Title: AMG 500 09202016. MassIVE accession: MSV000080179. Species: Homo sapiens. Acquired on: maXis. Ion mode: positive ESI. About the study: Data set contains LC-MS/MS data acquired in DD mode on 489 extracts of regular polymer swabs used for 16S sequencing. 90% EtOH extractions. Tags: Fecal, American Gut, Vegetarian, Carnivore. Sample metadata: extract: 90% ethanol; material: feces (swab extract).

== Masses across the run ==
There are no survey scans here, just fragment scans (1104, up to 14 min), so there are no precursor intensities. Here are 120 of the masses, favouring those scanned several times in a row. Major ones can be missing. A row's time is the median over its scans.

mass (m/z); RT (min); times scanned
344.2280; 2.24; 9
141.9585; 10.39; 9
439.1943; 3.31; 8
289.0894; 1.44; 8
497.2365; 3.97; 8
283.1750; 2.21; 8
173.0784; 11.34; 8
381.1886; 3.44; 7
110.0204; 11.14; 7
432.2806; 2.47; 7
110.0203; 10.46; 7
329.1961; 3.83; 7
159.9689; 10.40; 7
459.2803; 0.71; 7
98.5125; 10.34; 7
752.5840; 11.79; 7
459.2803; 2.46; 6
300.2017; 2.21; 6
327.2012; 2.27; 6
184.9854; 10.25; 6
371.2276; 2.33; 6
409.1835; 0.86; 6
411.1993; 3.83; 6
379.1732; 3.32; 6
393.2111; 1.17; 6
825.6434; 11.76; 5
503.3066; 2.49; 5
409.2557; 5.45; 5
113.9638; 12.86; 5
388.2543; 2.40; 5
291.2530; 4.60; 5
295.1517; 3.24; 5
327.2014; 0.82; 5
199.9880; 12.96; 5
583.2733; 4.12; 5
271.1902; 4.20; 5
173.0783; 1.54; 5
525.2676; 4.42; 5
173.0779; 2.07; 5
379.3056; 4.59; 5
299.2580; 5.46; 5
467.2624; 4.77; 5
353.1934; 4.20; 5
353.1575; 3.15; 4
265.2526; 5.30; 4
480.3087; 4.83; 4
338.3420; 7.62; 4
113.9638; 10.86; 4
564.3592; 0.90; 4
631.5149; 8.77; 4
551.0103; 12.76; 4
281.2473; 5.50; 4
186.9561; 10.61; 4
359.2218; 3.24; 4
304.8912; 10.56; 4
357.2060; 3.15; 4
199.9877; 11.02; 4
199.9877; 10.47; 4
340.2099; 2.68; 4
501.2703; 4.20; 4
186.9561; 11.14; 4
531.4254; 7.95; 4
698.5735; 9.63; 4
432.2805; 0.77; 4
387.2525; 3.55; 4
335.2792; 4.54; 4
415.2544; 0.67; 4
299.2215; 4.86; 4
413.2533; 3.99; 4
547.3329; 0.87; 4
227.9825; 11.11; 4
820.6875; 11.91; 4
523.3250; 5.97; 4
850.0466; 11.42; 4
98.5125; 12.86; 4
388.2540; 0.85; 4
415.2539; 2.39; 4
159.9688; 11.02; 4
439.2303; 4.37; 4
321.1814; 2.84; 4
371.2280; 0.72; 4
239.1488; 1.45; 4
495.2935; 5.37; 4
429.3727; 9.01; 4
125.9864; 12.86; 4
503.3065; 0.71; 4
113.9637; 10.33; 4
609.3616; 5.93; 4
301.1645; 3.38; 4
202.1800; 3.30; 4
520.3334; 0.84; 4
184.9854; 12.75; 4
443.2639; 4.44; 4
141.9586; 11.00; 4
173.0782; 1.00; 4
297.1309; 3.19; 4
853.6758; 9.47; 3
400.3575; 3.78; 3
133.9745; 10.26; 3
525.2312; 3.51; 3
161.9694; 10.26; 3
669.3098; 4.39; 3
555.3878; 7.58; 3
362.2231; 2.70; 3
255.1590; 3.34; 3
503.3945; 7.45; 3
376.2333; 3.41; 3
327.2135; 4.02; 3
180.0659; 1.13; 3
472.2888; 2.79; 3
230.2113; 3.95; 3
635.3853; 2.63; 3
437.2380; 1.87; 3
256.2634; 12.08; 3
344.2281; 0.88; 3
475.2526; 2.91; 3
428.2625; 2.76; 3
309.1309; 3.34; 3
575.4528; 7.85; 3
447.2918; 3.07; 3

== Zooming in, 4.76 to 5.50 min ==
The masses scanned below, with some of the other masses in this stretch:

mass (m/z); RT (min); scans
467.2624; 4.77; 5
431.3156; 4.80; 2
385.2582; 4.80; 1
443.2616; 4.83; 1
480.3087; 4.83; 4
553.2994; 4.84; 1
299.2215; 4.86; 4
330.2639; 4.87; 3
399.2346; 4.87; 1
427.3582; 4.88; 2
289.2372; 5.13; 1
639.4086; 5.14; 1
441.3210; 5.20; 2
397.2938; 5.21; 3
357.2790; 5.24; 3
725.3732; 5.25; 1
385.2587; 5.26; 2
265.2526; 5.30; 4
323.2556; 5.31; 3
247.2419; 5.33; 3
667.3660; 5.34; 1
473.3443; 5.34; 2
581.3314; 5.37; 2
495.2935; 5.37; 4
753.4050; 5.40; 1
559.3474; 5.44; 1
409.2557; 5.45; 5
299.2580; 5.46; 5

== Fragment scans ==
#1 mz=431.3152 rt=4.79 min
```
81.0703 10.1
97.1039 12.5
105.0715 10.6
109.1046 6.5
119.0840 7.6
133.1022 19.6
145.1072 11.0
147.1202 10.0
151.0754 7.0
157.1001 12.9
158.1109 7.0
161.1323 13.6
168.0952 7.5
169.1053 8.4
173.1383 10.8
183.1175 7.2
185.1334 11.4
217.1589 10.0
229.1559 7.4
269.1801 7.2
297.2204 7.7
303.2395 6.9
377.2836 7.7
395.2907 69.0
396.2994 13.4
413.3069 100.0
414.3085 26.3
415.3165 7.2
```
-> Ion formula C27H43O4+; adduct and structure open.

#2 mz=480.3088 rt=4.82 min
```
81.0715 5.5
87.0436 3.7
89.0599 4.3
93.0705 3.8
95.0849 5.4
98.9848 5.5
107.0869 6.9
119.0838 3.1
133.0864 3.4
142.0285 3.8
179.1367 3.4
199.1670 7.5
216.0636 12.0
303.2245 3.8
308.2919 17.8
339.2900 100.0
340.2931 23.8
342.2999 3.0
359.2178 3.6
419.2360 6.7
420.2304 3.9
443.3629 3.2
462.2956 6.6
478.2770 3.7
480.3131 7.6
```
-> LPE 18:1, C23H46NO7P, [M+H]+; lysophosphatidylethanolamine by its class-specific fragments.
Peak formulas, by exact mass: m/z 89.0599 C4H9O2+; m/z 95.0849 C7H11+; m/z 98.9848 H4O4P+; m/z 216.0636 C5H15NO6P+; m/z 339.2900 C21H39O3+; m/z 480.3131 C23H47NO7P+ precursor

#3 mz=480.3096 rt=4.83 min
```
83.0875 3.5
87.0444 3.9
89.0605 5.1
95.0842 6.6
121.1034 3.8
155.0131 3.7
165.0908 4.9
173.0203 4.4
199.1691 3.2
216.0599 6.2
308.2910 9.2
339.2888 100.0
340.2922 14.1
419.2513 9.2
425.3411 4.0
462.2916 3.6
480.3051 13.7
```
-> Level 3: LPE 18:1 | C23H46NO7P | [M+H]+. The chain is known only by its carbons and double bonds.
Peak formulas, by exact mass: m/z 89.0605 C4H9O2+; m/z 165.0908 C10H13O2+; m/z 173.0203 C3H10O6P+; m/z 339.2888 C21H39O3+; m/z 480.3051 C23H47NO7P+ precursor

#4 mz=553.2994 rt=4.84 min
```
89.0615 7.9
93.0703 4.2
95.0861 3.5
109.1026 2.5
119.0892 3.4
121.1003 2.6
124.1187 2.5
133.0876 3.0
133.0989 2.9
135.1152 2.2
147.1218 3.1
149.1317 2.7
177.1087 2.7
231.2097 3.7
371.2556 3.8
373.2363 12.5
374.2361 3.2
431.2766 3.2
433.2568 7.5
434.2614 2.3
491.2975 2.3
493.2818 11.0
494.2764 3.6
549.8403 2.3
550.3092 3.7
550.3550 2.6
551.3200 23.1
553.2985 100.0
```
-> Neutral losses: C6H12O6 to 373.2363. Low-mass fragments fit 93.0703 C7H9+. No confident formula. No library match.

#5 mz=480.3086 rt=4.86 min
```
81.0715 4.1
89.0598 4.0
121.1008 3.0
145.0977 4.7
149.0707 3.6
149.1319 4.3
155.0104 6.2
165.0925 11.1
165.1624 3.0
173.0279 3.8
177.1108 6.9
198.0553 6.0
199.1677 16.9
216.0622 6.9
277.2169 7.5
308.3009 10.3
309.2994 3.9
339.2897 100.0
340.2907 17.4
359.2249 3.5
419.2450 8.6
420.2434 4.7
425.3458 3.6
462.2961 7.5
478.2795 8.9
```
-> LPE 18:1, C23H46NO7P, [M+H]+; lysophosphatidylethanolamine by its class-specific fragments.
Peak formulas, by exact mass: m/z 149.1319 C11H17+; m/z 155.0104 C3H8O5P+; m/z 216.0622 C5H15NO6P+; m/z 339.2897 C21H39O3+

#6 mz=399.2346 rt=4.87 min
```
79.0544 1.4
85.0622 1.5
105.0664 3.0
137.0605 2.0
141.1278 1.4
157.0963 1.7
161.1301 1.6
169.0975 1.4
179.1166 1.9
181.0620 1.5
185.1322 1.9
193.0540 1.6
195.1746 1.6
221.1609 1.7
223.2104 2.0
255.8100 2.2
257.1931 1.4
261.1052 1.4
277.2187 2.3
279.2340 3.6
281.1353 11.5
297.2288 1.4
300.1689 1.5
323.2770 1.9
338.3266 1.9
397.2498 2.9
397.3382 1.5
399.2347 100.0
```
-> Low-mass fragments fit 169.0975 C8H13N2O2+, 141.1278 C9H17O+, 105.0664 C3H9N2O2+, 79.0544 C6H7+. No confident formula. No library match.

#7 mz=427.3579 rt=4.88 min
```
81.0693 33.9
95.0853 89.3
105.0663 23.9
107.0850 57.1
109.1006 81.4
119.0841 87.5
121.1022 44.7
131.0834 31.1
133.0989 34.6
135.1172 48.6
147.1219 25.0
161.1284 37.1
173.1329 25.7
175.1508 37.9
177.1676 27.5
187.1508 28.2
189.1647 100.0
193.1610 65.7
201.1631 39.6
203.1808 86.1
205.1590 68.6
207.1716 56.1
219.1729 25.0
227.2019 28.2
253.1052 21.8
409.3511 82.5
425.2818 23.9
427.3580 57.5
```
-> Ion formula C29H47O2+; adduct and structure open. A better scan would help confirm this.

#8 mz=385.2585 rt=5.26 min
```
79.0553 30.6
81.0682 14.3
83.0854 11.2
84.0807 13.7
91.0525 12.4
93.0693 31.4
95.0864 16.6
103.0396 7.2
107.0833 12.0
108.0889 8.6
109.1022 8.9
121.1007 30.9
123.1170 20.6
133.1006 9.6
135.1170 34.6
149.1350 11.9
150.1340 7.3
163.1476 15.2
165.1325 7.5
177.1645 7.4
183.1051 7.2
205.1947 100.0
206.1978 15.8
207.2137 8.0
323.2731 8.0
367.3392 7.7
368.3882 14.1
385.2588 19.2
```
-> Neutral losses: C6H12O6 to 205.1947. Low-mass fragments fit 135.1170 C10H15+, 123.1170 C9H15+, 121.1007 C9H13+, 84.0807 C5H10N+, 83.0854 C6H11+. No confident formula. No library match.

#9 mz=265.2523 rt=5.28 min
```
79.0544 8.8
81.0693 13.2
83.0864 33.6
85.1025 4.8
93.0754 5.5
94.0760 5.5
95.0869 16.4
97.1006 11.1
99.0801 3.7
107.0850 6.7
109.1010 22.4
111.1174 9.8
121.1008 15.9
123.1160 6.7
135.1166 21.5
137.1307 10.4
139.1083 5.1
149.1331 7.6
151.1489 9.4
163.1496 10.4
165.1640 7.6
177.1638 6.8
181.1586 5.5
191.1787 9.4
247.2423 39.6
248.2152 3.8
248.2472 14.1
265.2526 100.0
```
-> Ion formula C18H33O+; adduct and structure open. Estimated probability 1.00. Likely class: Fatty Acyls.
Peak formulas, by exact mass: m/z 79.0544 C6H7+; m/z 81.0693 C6H9+; m/z 83.0864 C6H11+; m/z 97.1006 C7H13+; m/z 99.0801 C6H11O+; m/z 107.0850 C8H11+; m/z 109.1010 C8H13+; m/z 111.1174 C8H15+; m/z 121.1008 C9H13+; m/z 123.1160 C9H15+; m/z 135.1166 C10H15+; m/z 149.1331 C11H17+; m/z 151.1489 C11H19+; m/z 165.1640 C12H21+; m/z 177.1638 C13H21+; m/z 181.1586 C12H21O+; m/z 191.1787 C14H23+; m/z 247.2423 C18H31+; m/z 265.2526 C18H33O+ precursor

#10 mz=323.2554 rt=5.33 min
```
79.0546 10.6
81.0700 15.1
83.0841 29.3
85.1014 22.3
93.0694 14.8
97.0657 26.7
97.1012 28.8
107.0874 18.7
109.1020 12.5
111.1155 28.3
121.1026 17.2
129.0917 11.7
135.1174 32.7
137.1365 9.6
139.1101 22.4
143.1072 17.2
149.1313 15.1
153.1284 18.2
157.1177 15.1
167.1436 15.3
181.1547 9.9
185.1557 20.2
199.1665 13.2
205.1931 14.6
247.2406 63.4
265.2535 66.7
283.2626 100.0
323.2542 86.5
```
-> Tentative composition C18H36NaO3+. Estimated probability 0.85.
Peak formulas, by exact mass: m/z 79.0546 C6H7+; m/z 81.0700 C6H9+; m/z 85.1014 C6H13+; m/z 93.0694 C7H9+; m/z 97.0657 C6H9O+; m/z 97.1012 C7H13+; m/z 109.1020 C8H13+; m/z 129.0917 C7H13O2+; m/z 135.1174 C10H15+; m/z 139.1101 C7H16NaO+; m/z 143.1072 C8H15O2+; m/z 167.1436 C11H19O+; m/z 265.2535 C18H33O+; m/z 283.2626 C18H35O2+; m/z 323.2542 C18H36NaO3+ precursor

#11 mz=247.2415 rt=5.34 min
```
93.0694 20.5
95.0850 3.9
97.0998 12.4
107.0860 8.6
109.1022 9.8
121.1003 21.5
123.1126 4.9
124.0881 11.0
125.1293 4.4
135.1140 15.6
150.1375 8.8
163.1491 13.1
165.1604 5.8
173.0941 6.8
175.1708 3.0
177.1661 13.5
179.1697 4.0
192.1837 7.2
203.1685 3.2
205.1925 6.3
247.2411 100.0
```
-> Ion formula C18H31+; adduct and structure open. A better scan would help confirm this.

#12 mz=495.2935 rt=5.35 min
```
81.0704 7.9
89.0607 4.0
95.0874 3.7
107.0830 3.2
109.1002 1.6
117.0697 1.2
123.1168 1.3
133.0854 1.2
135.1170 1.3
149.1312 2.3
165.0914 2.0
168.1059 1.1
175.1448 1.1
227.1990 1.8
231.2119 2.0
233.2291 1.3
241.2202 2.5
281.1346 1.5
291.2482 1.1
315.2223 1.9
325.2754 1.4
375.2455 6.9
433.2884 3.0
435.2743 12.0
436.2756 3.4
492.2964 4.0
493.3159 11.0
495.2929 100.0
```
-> Tentative composition C25H44NaO8+.

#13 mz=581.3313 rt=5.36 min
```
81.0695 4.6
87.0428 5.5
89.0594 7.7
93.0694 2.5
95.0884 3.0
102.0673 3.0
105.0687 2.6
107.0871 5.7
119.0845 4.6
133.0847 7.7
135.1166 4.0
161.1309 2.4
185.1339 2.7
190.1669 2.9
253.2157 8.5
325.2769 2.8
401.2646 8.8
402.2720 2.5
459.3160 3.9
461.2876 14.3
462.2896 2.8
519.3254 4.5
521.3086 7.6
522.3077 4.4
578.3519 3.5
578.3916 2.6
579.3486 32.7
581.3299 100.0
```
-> Tentative composition C26H54NaO10S+. The call may need more than this one scan.

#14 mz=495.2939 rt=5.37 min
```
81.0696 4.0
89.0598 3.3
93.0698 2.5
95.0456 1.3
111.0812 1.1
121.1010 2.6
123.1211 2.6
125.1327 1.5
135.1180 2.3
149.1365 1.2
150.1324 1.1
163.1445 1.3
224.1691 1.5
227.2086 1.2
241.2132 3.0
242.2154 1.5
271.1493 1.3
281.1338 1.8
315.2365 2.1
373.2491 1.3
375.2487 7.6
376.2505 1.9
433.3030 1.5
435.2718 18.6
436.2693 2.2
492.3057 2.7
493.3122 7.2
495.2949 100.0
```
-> Tentative composition C25H44NaO8+. A better scan would help confirm this.

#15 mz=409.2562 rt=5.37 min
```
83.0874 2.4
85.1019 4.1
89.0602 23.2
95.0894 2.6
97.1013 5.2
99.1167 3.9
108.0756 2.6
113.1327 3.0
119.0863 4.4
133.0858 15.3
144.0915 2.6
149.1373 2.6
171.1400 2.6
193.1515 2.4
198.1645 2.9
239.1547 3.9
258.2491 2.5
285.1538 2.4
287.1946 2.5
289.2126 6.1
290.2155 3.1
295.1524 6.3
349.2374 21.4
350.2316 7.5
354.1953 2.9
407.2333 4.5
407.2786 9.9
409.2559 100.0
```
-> Tentative composition C21H38NaO6+. A better scan would help confirm this. Estimated probability 0.83.
Peak formulas, by exact mass: m/z 85.1019 C6H13+; m/z 97.1013 C7H13+; m/z 99.1167 C7H15+; m/z 113.1327 C8H17+; m/z 119.0863 C9H11+; m/z 295.1524 C14H24NaO5+; m/z 349.2374 C21H33O4+; m/z 409.2559 C21H38NaO6+ precursor

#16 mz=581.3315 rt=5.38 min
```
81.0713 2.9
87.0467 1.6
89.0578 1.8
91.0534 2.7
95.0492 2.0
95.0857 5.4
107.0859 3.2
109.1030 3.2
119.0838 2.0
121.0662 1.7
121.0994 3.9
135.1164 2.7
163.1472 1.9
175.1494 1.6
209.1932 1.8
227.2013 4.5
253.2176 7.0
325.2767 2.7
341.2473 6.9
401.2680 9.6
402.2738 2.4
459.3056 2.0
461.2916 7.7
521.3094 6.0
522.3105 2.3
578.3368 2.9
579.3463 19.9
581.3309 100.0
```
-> Tentative composition C31H49O10+.

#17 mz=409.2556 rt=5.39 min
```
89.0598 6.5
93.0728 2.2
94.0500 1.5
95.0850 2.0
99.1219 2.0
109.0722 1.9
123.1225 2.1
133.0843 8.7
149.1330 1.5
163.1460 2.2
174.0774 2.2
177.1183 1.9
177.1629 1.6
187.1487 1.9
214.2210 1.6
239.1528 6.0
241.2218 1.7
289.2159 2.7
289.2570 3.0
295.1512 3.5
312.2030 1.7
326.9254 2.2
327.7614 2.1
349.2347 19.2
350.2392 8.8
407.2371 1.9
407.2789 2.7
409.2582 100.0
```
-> Tentative composition C21H38NaO6+.

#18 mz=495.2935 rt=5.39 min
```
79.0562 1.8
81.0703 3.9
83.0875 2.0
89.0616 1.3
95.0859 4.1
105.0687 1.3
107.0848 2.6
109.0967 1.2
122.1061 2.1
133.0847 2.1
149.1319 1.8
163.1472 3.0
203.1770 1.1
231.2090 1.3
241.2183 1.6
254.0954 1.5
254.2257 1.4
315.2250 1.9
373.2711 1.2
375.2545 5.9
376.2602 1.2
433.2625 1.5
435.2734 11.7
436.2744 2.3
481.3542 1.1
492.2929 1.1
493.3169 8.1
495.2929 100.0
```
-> Tentative composition C25H44NaO8+.

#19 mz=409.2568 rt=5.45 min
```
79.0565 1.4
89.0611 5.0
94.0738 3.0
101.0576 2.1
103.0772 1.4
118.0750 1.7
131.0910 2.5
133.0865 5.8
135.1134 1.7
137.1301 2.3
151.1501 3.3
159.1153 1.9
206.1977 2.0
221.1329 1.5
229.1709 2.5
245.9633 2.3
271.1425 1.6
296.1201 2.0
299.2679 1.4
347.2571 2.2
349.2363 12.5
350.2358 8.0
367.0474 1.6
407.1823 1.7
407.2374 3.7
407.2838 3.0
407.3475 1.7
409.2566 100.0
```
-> Tentative composition C21H38NaO6+. A better scan would help confirm this.

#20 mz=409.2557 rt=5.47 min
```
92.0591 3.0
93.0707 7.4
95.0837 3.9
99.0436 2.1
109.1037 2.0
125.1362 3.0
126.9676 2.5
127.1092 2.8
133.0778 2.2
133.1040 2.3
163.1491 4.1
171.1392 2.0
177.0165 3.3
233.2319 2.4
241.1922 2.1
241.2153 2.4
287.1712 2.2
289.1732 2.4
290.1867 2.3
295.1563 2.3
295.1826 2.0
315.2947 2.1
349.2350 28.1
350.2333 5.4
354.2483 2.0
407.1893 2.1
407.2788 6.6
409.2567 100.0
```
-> Tentative composition C21H38NaO6+. Estimated probability 0.82.
Peak formulas, by exact mass: m/z 93.0707 C7H9+; m/z 99.0436 C5H7O2+; m/z 163.1491 C12H19+; m/z 349.2350 C19H34NaO4+; m/z 409.2567 C21H38NaO6+ precursor

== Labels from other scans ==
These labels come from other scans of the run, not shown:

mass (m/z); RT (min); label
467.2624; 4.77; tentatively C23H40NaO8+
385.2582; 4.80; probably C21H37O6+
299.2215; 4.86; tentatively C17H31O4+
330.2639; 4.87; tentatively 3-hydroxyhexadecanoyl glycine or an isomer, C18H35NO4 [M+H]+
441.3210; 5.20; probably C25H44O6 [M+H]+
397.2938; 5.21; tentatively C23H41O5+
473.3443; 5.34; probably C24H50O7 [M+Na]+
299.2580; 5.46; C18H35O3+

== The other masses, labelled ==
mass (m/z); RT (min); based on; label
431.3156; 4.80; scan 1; probably C27H43O4+
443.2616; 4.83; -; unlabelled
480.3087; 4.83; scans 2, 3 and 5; LPE 18:1, C23H46NO7P [M+H]+
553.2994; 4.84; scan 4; unlabelled
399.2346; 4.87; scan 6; unlabelled
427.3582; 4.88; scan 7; probably C29H47O2+
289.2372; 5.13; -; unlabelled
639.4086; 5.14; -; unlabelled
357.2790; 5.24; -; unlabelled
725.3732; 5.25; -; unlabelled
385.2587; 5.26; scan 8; unlabelled
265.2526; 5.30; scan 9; C18H33O+
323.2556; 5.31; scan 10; tentatively C18H36NaO3+
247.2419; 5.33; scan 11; probably C18H31+
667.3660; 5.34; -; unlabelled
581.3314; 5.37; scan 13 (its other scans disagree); tentatively C26H54NaO10S+
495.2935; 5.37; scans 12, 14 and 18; tentatively C25H44NaO8+
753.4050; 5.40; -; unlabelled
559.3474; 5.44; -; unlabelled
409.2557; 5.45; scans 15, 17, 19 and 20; tentatively C21H38NaO6+